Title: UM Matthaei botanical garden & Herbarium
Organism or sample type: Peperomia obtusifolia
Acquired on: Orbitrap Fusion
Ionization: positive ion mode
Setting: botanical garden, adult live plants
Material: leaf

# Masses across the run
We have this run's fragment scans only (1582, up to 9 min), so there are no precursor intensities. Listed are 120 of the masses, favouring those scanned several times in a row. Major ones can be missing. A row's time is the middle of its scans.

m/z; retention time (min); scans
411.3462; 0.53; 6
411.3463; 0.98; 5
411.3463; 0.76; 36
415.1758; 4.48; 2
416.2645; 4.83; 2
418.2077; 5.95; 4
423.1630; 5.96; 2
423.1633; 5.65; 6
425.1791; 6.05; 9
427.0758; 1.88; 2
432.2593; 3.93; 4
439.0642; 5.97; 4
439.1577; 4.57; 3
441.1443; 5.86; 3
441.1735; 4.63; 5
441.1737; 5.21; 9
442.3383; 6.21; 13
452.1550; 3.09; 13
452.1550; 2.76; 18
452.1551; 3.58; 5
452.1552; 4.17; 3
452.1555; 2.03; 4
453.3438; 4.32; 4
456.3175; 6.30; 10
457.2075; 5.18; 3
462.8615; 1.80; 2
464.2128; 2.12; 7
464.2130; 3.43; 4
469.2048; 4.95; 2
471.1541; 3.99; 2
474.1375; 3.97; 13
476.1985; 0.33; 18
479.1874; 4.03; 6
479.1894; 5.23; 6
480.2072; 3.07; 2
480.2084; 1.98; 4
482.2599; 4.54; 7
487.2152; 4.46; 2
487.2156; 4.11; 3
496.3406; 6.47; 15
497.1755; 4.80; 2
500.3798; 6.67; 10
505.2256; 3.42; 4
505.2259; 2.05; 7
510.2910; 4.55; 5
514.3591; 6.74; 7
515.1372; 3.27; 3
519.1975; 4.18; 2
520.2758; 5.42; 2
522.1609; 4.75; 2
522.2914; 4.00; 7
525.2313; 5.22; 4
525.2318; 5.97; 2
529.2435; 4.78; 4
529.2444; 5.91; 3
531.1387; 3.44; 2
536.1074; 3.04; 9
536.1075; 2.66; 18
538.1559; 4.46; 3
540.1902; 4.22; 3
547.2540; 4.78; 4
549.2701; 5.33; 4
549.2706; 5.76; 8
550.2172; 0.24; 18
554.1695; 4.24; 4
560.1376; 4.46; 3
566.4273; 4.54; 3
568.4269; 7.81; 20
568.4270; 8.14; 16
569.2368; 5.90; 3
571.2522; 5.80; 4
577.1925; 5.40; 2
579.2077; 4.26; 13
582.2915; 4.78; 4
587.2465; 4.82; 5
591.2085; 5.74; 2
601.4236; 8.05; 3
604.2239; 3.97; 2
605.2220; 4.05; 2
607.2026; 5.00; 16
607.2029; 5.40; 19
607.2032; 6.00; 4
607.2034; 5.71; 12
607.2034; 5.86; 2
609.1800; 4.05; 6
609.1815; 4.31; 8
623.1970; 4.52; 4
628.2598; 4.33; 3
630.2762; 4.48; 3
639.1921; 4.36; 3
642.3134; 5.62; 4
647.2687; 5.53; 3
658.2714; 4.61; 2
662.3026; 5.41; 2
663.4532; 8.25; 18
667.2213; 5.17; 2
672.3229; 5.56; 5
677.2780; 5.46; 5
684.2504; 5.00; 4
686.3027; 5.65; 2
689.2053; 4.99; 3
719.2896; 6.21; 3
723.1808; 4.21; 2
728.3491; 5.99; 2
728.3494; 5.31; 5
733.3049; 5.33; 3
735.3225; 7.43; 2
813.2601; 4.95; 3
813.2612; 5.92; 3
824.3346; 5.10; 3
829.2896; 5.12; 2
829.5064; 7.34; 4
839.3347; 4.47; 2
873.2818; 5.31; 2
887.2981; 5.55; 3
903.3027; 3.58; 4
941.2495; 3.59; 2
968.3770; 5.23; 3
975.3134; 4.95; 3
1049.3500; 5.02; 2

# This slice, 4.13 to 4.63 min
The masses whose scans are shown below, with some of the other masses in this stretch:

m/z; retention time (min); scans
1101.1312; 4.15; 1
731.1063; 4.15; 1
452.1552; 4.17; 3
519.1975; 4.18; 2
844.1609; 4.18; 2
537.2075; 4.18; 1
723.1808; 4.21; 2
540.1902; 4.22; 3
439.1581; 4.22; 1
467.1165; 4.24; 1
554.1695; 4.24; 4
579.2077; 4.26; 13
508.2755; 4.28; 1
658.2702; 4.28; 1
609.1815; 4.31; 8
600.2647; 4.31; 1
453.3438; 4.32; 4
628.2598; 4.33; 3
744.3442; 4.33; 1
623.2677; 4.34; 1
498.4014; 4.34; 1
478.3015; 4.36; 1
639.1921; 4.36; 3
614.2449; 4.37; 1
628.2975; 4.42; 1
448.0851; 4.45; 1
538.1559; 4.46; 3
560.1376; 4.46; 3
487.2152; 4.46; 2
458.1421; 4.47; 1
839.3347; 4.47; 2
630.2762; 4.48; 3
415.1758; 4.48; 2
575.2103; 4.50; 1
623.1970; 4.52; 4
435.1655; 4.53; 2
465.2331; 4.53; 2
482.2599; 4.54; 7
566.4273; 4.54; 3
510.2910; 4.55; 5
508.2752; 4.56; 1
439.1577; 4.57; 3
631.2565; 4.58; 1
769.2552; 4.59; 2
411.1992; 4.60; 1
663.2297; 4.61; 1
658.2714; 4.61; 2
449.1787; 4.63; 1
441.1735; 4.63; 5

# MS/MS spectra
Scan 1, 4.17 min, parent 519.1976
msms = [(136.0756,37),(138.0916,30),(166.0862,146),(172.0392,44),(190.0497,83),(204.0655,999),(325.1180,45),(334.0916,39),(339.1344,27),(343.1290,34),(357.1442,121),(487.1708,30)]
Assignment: Ion formula probably C25H31N2O10+. This ion alone may not settle the call.
Assigned peaks: 357.1442 C19H21N2O5+ | 325.1180 C18H17N2O4+ | 204.0655 C11H10NO3+ | 190.0497 C10H8NO3+ | 172.0392 C10H6NO2+ | 166.0862 C9H12NO2+

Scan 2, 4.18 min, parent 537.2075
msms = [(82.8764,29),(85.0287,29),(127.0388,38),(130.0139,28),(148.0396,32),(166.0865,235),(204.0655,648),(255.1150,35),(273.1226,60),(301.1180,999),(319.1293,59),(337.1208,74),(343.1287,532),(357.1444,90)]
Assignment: Ion formula probably C25H33N2O11+.
Assigned peaks: 357.1444 C19H21N2O5+ | 343.1287 C18H19N2O5+ | 319.1293 C16H19N2O5+ | 301.1180 C16H17N2O4+ | 273.1226 C15H17N2O3+ | 204.0655 C11H10NO3+ | 166.0865 C9H12NO2+

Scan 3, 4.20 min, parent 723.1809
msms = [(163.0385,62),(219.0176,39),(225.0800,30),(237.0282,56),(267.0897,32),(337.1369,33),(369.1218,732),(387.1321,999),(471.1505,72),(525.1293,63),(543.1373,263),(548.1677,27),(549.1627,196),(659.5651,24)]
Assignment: Candidate ion formulas, none certain: C34H37NaO14P+, score 0.10. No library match.

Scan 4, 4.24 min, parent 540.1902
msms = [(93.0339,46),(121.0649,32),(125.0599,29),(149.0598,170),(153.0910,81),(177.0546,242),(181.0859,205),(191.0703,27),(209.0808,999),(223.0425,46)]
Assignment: Candidate ion formulas, none certain: C21H34NO15+, score 0.52. If C21H34NO15+: assigned ions: 209.0808 C11H13O4+, 181.0859 C10H13O3+, 177.0546 C10H9O3+, 153.0910 C9H13O2+, 149.0598 C9H9O2+, 93.0339 C6H5O+. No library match.

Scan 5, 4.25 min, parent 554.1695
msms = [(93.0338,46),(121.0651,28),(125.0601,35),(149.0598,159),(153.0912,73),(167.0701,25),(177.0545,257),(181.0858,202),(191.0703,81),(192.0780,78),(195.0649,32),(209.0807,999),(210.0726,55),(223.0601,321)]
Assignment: Candidate ion formulas, none certain: C25H32NO11S+, score 0.76; C21H32NO16+, score 0.18. If C25H32NO11S+: assigned ions: 223.0601 C11H11O5+, 209.0807 C11H13O4+, 191.0703 C11H11O3+, 181.0858 C10H13O3+, 177.0545 C10H9O3+, 153.0912 C9H13O2+, 149.0598 C9H9O2+, 93.0338 C6H5O+. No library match.

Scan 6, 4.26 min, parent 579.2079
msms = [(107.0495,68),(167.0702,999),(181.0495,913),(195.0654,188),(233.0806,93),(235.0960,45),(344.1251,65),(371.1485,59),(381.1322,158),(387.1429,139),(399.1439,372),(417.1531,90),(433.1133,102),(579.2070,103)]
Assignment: Ion formula C28H35O13+; adduct and structure open.
Assigned peaks: 579.2070 C28H35O13+ precursor | 433.1133 C21H21O10+ | 417.1531 C22H25O8+ | 399.1439 C22H23O7+ | 387.1429 C21H23O7+ | 381.1322 C22H21O6+ | 371.1485 C21H23O6+ | 235.0960 C13H15O4+ | 233.0806 C13H13O4+ | 195.0654 C10H11O4+ | 181.0495 C9H9O4+ | 167.0702 C9H11O3+ | 107.0495 C7H7O+

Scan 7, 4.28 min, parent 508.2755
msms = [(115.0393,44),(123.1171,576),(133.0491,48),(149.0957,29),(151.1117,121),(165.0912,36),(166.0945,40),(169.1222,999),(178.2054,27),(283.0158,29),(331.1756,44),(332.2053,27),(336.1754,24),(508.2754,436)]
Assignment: Ion formula probably C23H42NO11+. This scan alone may not settle the call.
Assigned peaks: 508.2754 C23H42NO11+ precursor | 331.1756 C16H27O7+ | 169.1222 C10H17O2+ | 151.1117 C10H15O+ | 133.0491 C5H9O4+ | 123.1171 C9H15+ | 115.0393 C5H7O3+

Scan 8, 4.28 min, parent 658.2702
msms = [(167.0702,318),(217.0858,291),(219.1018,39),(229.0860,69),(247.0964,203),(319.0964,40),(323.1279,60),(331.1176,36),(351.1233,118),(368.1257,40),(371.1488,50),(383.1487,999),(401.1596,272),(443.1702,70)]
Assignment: C30H44NO15+; most likely C30H40O15 as [M+NH4]+. No structure assigned. Class: Lignan glycosides.
Assigned peaks: 401.1596 C22H25O7+ | 371.1488 C21H23O6+ | 351.1233 C21H19O5+ | 323.1279 C20H19O4+ | 319.0964 C20H15O4+ | 247.0964 C14H15O4+ | 229.0860 C14H13O3+ | 217.0858 C13H13O3+ | 167.0702 C9H11O3+

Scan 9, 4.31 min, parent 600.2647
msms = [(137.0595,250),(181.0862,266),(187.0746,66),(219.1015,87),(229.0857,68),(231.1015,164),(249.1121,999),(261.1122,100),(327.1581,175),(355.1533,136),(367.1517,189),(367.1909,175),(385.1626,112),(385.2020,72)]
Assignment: C28H42NO13+; most likely C28H38O13 as [M+NH4]+. No structure assigned. Class: Lignan glycosides.
Assigned peaks: 385.2020 C23H29O5+ | 327.1581 C20H23O4+ | 261.1122 C15H17O4+ | 249.1121 C14H17O4+ | 231.1015 C14H15O3+ | 229.0857 C14H13O3+ | 219.1015 C13H15O3+ | 187.0746 C12H11O2+ | 181.0862 C10H13O3+ | 137.0595 C8H9O2+
Chance of each structure for C28H38O13 [M+NH4]+: 0.08 COc1cc(C(O)C2COC(c3cc(OC)c(OC)c(OC)c3)C2CO)ccc1OC1OC(CO)C(O)C(O)C1O (in silico) | 0.04 COc1cc(C2OCC(C(O)c3cc(OC)c(OC)c(OC)c3)C2CO)ccc1OC1OC(CO)C(O)C(O)C1O (in silico) | 0.88 other

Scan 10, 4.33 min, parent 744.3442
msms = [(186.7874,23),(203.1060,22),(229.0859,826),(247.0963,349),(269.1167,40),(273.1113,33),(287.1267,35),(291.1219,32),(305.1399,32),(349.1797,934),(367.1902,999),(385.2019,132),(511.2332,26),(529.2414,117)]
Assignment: C35H54NO16+; most likely C35H50O16 as [M+NH4]+. No structure assigned.
Assigned peaks: 385.2019 C23H29O5+ | 367.1902 C23H27O4+ | 349.1797 C23H25O3+ | 269.1167 C17H17O3+ | 247.0963 C14H15O4+ | 229.0859 C14H13O3+

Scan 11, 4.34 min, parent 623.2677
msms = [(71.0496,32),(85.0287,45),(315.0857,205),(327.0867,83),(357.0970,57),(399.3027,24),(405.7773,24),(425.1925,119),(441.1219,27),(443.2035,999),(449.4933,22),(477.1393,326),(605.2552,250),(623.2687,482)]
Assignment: Ion formula probably C29H44NaO13+.
Assigned peaks: 623.2687 C29H44NaO13+ precursor | 605.2552 C29H42NaO12+ (loss of H2O) | 443.2035 C23H32NaO7+ | 425.1925 C23H30NaO6+ | 327.0867 C18H15O6+ | 315.0857 C17H15O6+ | 85.0287 C4H5O2+

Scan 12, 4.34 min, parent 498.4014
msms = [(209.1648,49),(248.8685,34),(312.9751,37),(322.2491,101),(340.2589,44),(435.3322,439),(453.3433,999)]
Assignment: Mass differences fit C2H7N to 453.3433. No formula scored well. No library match.

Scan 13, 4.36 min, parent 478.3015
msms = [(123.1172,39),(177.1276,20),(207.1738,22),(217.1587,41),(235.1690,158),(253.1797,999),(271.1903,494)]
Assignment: C23H44NO9+; most likely C23H40O9 as [M+NH4]+. No structure assigned. This scan alone may not settle the call.
Assigned peaks: 271.1903 C15H27O4+ | 253.1797 C15H25O3+ | 235.1690 C15H23O2+ | 217.1587 C15H21O+

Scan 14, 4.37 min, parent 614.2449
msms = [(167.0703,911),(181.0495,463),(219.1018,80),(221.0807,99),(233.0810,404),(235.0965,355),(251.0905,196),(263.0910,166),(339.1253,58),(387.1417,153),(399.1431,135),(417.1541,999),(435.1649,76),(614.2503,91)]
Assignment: [M+NH4]+ of C28H36O14; a weak lead is COc1cc(C(=O)C2COC(c3cc(OC)c(OC4OC(CO)C(O)C(O)C4O)c(OC)c3)C2CO)cc(OC)c1O or something close to it.
Assigned peaks: 614.2503 C28H40NO14+ precursor | 435.1649 C22H27O9+ | 417.1541 C22H25O8+ | 263.0910 C14H15O5+ | 251.0905 C13H15O5+ | 235.0965 C13H15O4+ | 233.0810 C13H13O4+ | 221.0807 C12H13O4+ | 219.1018 C13H15O3+ | 181.0495 C9H9O4+ | 167.0703 C9H11O3+

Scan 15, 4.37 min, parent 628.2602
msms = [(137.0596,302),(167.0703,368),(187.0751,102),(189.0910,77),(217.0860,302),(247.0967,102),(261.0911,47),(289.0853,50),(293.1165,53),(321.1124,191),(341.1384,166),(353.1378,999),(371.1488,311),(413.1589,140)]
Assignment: C29H42NO14+; most likely C29H38O14 as [M+NH4]+. No structure assigned. Class: Lignan glycosides.
Assigned peaks: 371.1488 C21H23O6+ | 341.1384 C20H21O5+ | 321.1124 C20H17O4+ | 293.1165 C19H17O3+ | 289.0853 C19H13O3+ | 261.0911 C18H13O2+ | 247.0967 C14H15O4+ | 217.0860 C13H13O3+ | 189.0910 C12H13O2+ | 187.0751 C12H11O2+ | 167.0703 C9H11O3+ | 137.0596 C8H9O2+

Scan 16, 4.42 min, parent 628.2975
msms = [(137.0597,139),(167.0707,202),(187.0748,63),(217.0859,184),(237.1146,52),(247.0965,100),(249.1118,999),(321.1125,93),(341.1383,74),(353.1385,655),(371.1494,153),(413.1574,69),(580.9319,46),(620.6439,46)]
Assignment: Ion formula probably C30H46NO13+. This scan alone may not settle the call.
Assigned peaks: 341.1383 C20H21O5+ | 321.1125 C20H17O4+ | 249.1118 C14H17O4+ | 247.0965 C14H15O4+ | 217.0859 C13H13O3+ | 187.0748 C12H11O2+ | 167.0707 C9H11O3+ | 137.0597 C8H9O2+

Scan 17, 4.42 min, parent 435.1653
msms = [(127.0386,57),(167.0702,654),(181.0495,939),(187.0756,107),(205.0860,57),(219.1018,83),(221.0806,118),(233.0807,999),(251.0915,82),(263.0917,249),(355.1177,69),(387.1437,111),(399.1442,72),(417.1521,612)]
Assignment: [M+H]+ of C22H26O9; a weak lead is Ciwujiatone, COc1cc(C(=O)C2COC(c3cc(OC)c(O)c(OC)c3)C2CO)cc(OC)c1O or something close to it. Class: Furanoid lignans.
Assigned peaks: 399.1442 C22H23O7+ (loss of 2 H2O) | 387.1437 C21H23O7+ (loss of CH4O2) | 355.1177 C20H19O6+ | 263.0917 C14H15O5+ | 251.0915 C13H15O5+ | 233.0807 C13H13O4+ | 221.0806 C12H13O4+ | 219.1018 C13H15O3+ | 205.0860 C12H13O3+ | 187.0756 C12H11O2+ | 181.0495 C9H9O4+ | 167.0702 C9H11O3+ | 127.0386 C6H7O3+
Chance of each structure for C22H26O9 [M+H]+: 0.38 Ciwujiatone, COc1cc(C(=O)C2COC(c3cc(OC)c(O)c(OC)c3)C2CO)cc(OC)c1O | 0.03 COc1cc(C2OCC3C2COC3(O)c2cc(OC)c(O)c(OC)c2)cc(OC)c1O (in silico) | 0.59 other

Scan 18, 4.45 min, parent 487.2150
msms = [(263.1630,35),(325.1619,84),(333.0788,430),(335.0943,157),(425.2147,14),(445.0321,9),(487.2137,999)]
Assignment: C21H36NaO11+; most likely C21H36O11 as [M+Na]+. No structure assigned. Class: Fatty Acyls.
Assigned peaks: 487.2137 C21H36NaO11+ precursor | 335.0943 C11H20NaO10+ | 333.0788 C11H18NaO10+ | 325.1619 C15H26NaO6+
Chance of each structure for C21H36O11 [M+Na]+: 0.10 C=CC(C)(CCC=C(C)CO)OC1OC(COC2OCC(O)C(O)C2O)C(O)C(O)C1O | 0.90 other

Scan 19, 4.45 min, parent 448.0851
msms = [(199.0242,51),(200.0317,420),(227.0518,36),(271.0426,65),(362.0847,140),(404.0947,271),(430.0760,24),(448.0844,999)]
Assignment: C18H19NNaO11+; most likely C18H19NO11 as [M+Na]+. No structure assigned.
Assigned peaks: 448.0844 C18H19NNaO11+ precursor | 430.0760 C18H17NNaO10+ (loss of H2O) | 404.0947 C17H19NNaO9+ (loss of CO2) | 362.0847 C15H17NNaO8+ (loss of C3H2O3) | 271.0426 C9H12NaO8+ | 227.0518 C8H12NaO6+ | 200.0317 C9H7NNaO3+ | 199.0242 C8H7O6+
Chance of each structure for C18H19NO11 [M+Na]+: 0.20 O=C(O)CC(=O)OCC1OC(Oc2ccc3c(C(=O)O)c[nH]c3c2)C(O)C(O)C1O | 0.14 6-(Malonyl-GlcO)-I3CO2H, O=C(O)CC(=O)OCC1OC(Oc2ccc3[nH]cc(C(=O)O)c3c2)C(O)C(O)C1O | 0.66 other

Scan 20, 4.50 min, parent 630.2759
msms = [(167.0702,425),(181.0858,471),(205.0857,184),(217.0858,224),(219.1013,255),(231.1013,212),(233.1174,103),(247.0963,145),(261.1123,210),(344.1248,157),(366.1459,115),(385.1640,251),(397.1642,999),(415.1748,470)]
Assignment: C29H44NO14+; most likely C29H40O14 as [M+NH4]+. No structure assigned. Class: Lignan glycosides.
Assigned peaks: 344.1248 C19H20O6+• | 261.1123 C15H17O4+ | 247.0963 C14H15O4+ | 233.1174 C14H17O3+ | 231.1013 C14H15O3+ | 219.1013 C13H15O3+ | 217.0858 C13H13O3+ | 205.0857 C12H13O3+ | 181.0858 C10H13O3+ | 167.0702 C9H11O3+

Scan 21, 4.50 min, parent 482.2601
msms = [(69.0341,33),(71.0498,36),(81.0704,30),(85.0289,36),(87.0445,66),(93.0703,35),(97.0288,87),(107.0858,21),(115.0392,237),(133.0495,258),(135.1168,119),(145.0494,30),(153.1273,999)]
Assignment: Elutes with scan 18, and together they fit one molecule, C21H36O11, as [M+Na]+ there and [M+NH4]+ here. The ion is then C21H40NO11+.
Assigned peaks: 153.1273 C10H17O+ | 145.0494 C6H9O4+ | 135.1168 C10H15+ | 133.0495 C5H9O4+ | 115.0392 C5H7O3+ | 107.0858 C8H11+ | 97.0288 C5H5O2+ | 93.0703 C7H9+ | 87.0445 C4H7O2+ | 85.0289 C4H5O2+ | 81.0704 C6H9+ | 69.0341 C4H5O+

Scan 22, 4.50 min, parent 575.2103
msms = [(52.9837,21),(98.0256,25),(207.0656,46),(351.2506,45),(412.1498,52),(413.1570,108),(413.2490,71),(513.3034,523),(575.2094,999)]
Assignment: Ion formula probably C27H36NaO12+.

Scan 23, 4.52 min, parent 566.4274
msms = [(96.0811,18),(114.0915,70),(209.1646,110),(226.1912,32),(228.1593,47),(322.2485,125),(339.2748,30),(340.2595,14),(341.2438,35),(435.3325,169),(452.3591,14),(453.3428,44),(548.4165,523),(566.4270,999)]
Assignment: [M+H]+ of C30H55N5O5; best candidate, uncertain: O=C1CCCCCNC(=O)CCCCCNC(=O)CCCCCNC(=O)CCCCCNC(=O)CCCCCN1.
Assigned peaks: 566.4270 C30H56N5O5+ precursor | 548.4165 C30H54N5O4+ (loss of H2O) | 453.3428 C24H45N4O4+ | 435.3325 C24H43N4O3+ | 341.2438 C18H33N2O4+ | 339.2748 C18H35N4O2+ | 322.2485 C18H32N3O2+ | 228.1593 C12H22NO3+ | 226.1912 C12H24N3O+ | 209.1646 C12H21N2O+ | 114.0915 C6H12NO+
Chance of each structure for C30H55N5O5 [M+H]+: 0.58 O=C1CCCCCNC(=O)CCCCCNC(=O)CCCCCNC(=O)CCCCCNC(=O)CCCCCN1 | 0.42 other

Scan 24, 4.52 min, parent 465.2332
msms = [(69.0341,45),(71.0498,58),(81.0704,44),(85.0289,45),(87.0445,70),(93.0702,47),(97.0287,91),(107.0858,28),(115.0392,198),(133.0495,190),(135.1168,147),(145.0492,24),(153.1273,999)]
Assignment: Appears at about the same time as scan 18, and together they fit one molecule, C21H36O11, as [M+Na]+ there and [M+H]+ here. The ion is then C21H37O11+.
Assigned peaks: 153.1273 C10H17O+ | 135.1168 C10H15+ | 133.0495 C5H9O4+ | 115.0392 C5H7O3+ | 97.0287 C5H5O2+ | 93.0702 C7H9+ | 87.0445 C4H7O2+ | 85.0289 C4H5O2+ | 81.0704 C6H9+ | 71.0498 C4H7O+ | 69.0341 C4H5O+

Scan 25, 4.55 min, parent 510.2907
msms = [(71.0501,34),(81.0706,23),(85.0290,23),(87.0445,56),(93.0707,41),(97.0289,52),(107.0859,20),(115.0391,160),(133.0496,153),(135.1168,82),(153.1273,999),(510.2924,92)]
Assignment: Ion formula probably C23H44NO11+.
Assigned peaks: 510.2924 C23H44NO11+ precursor | 153.1273 C10H17O+ | 135.1168 C10H15+ | 133.0496 C5H9O4+ | 115.0391 C5H7O3+ | 97.0289 C5H5O2+ | 93.0707 C7H9+ | 87.0445 C4H7O2+

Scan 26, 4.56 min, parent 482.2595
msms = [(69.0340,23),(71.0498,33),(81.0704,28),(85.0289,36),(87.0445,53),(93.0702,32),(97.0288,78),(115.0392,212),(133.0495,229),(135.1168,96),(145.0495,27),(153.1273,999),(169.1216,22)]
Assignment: Appears at about the same time as scan 18, and together they fit one molecule, C21H36O11, as [M+Na]+ there and [M+NH4]+ here. So this ion is probably C21H40NO11+.
Assigned peaks: 153.1273 C10H17O+ | 135.1168 C10H15+ | 133.0495 C5H9O4+ | 115.0392 C5H7O3+ | 97.0288 C5H5O2+ | 87.0445 C4H7O2+
Chance of each structure for C21H36O11 [M+NH4]+: 0.13 C=CC1(C)CCC(C(C)(C)OC2OC(COC3OCC(O)(CO)C3O)C(O)C(O)C2O)O1 | 0.04 CC1(C)C2CCC(O)(COC3OC(COC4OCC(O)(CO)C4O)C(O)C(O)C3O)C1C2 | 0.04 CC1(C)OC2(C)CCC1CC2OC1OC(COC2OCC(O)(CO)C2O)C(O)C(O)C1O | 0.04 Linalool oxide D 3-[apiosyl-(1->6)-glucoside], C=CC1(C)CCC(OC2OC(COC3OCC(O)(CO)C3O)C(O)C(O)C2O)C(C)(C)O1 | 0.75 other

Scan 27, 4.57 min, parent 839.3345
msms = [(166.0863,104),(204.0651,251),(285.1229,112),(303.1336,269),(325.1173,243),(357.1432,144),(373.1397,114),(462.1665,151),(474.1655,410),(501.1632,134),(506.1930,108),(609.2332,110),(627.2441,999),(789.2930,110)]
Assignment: C41H51N4O15+; most likely C41H50N4O15 as [M+H]+. No structure assigned. Class: Tetrapyrroles and derivatives.
Assigned peaks: 609.2332 C33H37O11+ | 506.1930 C27H28N3O7+ | 474.1655 C26H24N3O6+ | 462.1665 C25H24N3O6+ | 373.1397 C19H21N2O6+ | 357.1432 C19H21N2O5+ | 325.1173 C18H17N2O4+ | 303.1336 C16H19N2O4+ | 285.1229 C16H17N2O3+ | 204.0651 C11H10NO3+ | 166.0863 C9H12NO2+

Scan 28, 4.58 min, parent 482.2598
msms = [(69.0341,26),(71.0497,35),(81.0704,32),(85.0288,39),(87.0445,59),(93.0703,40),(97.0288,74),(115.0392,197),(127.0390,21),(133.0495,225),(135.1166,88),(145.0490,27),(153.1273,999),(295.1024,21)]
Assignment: Comes out with scan 18, and together they fit one molecule, C21H36O11, as [M+Na]+ there and [M+NH4]+ here. The ion is then C21H40NO11+.
Assigned peaks: 153.1273 C10H17O+ | 135.1166 C10H15+ | 133.0495 C5H9O4+ | 115.0392 C5H7O3+ | 97.0288 C5H5O2+ | 87.0445 C4H7O2+
Chance of each structure for C21H36O11 [M+NH4]+: 0.13 C=CC1(C)CCC(C(C)(C)OC2OC(COC3OCC(O)(CO)C3O)C(O)C(O)C2O)O1 | 0.04 CC1(C)C2CCC(O)(COC3OC(COC4OCC(O)(CO)C4O)C(O)C(O)C3O)C1C2 | 0.04 CC1(C)OC2(C)CCC1CC2OC1OC(COC2OCC(O)(CO)C2O)C(O)C(O)C1O | 0.04 Linalool oxide D 3-[apiosyl-(1->6)-glucoside], C=CC1(C)CCC(OC2OC(COC3OCC(O)(CO)C3O)C(O)C(O)C2O)C(C)(C)O1 | 0.75 other

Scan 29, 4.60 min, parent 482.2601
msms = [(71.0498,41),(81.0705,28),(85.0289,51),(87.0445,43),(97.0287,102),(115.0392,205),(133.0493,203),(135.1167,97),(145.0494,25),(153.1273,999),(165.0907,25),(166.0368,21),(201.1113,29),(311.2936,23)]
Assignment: Comes out with scan 18, and the two masses fit one molecule, C21H36O11, as [M+Na]+ there and [M+NH4]+ here. So this ion is probably C21H40NO11+.
Assigned peaks: 153.1273 C10H17O+ | 135.1167 C10H15+ | 133.0493 C5H9O4+ | 115.0392 C5H7O3+ | 97.0287 C5H5O2+ | 87.0445 C4H7O2+ | 85.0289 C4H5O2+ | 71.0498 C4H7O+
Chance of each structure for C21H36O11 [M+NH4]+: 0.13 C=CC1(C)CCC(C(C)(C)OC2OC(COC3OCC(O)(CO)C3O)C(O)C(O)C2O)O1 | 0.04 CC1(C)C2CCC(O)(COC3OC(COC4OCC(O)(CO)C4O)C(O)C(O)C3O)C1C2 | 0.04 CC1(C)OC2(C)CCC1CC2OC1OC(COC2OCC(O)(CO)C2O)C(O)C(O)C1O | 0.04 Linalool oxide D 3-[apiosyl-(1->6)-glucoside], C=CC1(C)CCC(OC2OC(COC3OCC(O)(CO)C3O)C(O)C(O)C2O)C(C)(C)O1 | 0.75 other

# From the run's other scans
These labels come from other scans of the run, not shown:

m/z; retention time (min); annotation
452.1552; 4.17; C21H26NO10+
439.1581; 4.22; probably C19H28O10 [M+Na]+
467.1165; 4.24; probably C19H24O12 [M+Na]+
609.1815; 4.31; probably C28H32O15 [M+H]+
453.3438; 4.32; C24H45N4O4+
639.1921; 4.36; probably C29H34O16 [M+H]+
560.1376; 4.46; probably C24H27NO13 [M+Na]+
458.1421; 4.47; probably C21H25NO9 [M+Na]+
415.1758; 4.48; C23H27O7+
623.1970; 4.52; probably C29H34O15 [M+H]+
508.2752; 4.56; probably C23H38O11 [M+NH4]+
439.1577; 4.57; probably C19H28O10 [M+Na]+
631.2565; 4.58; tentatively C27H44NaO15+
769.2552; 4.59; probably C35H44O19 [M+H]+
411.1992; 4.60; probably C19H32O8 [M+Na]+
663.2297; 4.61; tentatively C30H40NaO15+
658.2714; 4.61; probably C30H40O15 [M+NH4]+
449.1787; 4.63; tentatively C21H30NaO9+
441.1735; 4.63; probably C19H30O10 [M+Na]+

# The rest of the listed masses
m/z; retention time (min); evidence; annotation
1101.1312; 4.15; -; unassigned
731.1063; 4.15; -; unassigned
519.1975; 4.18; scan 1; tentatively C25H31N2O10+
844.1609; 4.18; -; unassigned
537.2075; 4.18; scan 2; tentatively C25H33N2O11+
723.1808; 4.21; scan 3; unassigned
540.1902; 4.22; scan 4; unassigned
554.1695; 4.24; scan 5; unassigned
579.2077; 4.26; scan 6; C28H35O13+
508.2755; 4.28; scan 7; tentatively C23H42NO11+
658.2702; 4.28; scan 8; probably C30H40O15 [M+NH4]+
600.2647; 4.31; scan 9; probably C28H38O13 [M+NH4]+
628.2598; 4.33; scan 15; probably C29H38O14 [M+NH4]+
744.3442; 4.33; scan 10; probably C35H50O16 [M+NH4]+
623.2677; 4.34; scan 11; tentatively C29H44NaO13+
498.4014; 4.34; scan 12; unassigned
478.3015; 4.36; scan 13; probably C23H40O9 [M+NH4]+
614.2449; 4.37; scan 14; tentatively COc1cc(C(=O)C2COC(c3cc(OC)c(OC4OC(CO)C(O)C(O)C4O)c(OC)c3)C2CO)cc(OC)c1O or an isomer, C28H36O14 [M+NH4]+
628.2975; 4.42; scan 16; tentatively C30H46NO13+
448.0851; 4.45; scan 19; probably C18H19NO11 [M+Na]+
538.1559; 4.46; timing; probably [M+H]+ of the molecule that gives 560.1376 (C24H27NO13)
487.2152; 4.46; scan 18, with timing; probably [M+Na]+ of the molecule that gives 482.2599 (C21H36O11)
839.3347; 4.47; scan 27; probably C41H50N4O15 [M+H]+
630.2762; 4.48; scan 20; probably C29H40O14 [M+NH4]+
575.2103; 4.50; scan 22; tentatively C27H36NaO12+
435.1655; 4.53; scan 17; tentatively Ciwujiatone or an isomer, C22H26O9 [M+H]+
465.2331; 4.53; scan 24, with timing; probably [M+H]+ of the molecule that gives 482.2599 (C21H36O11)
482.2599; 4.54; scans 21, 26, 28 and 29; probably C21H36O11 [M+NH4]+
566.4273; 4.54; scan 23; tentatively O=C1CCCCCNC(=O)CCCCCNC(=O)CCCCCNC(=O)CCCCCNC(=O)CCCCCN1, C30H55N5O5 [M+H]+, usually a lab contaminant
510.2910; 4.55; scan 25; tentatively C23H44NO11+

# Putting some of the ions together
- At 4.46 min, 2 masses probably come from one molecule, C24H27NO13: 560.1376 [M+Na]+ and 538.1559 [M+H]+.
- At 4.54 min, 3 masses probably come from one molecule, C21H36O11: 482.2599 [M+NH4]+, 465.2331 [M+H]+ and 487.2152 [M+Na]+.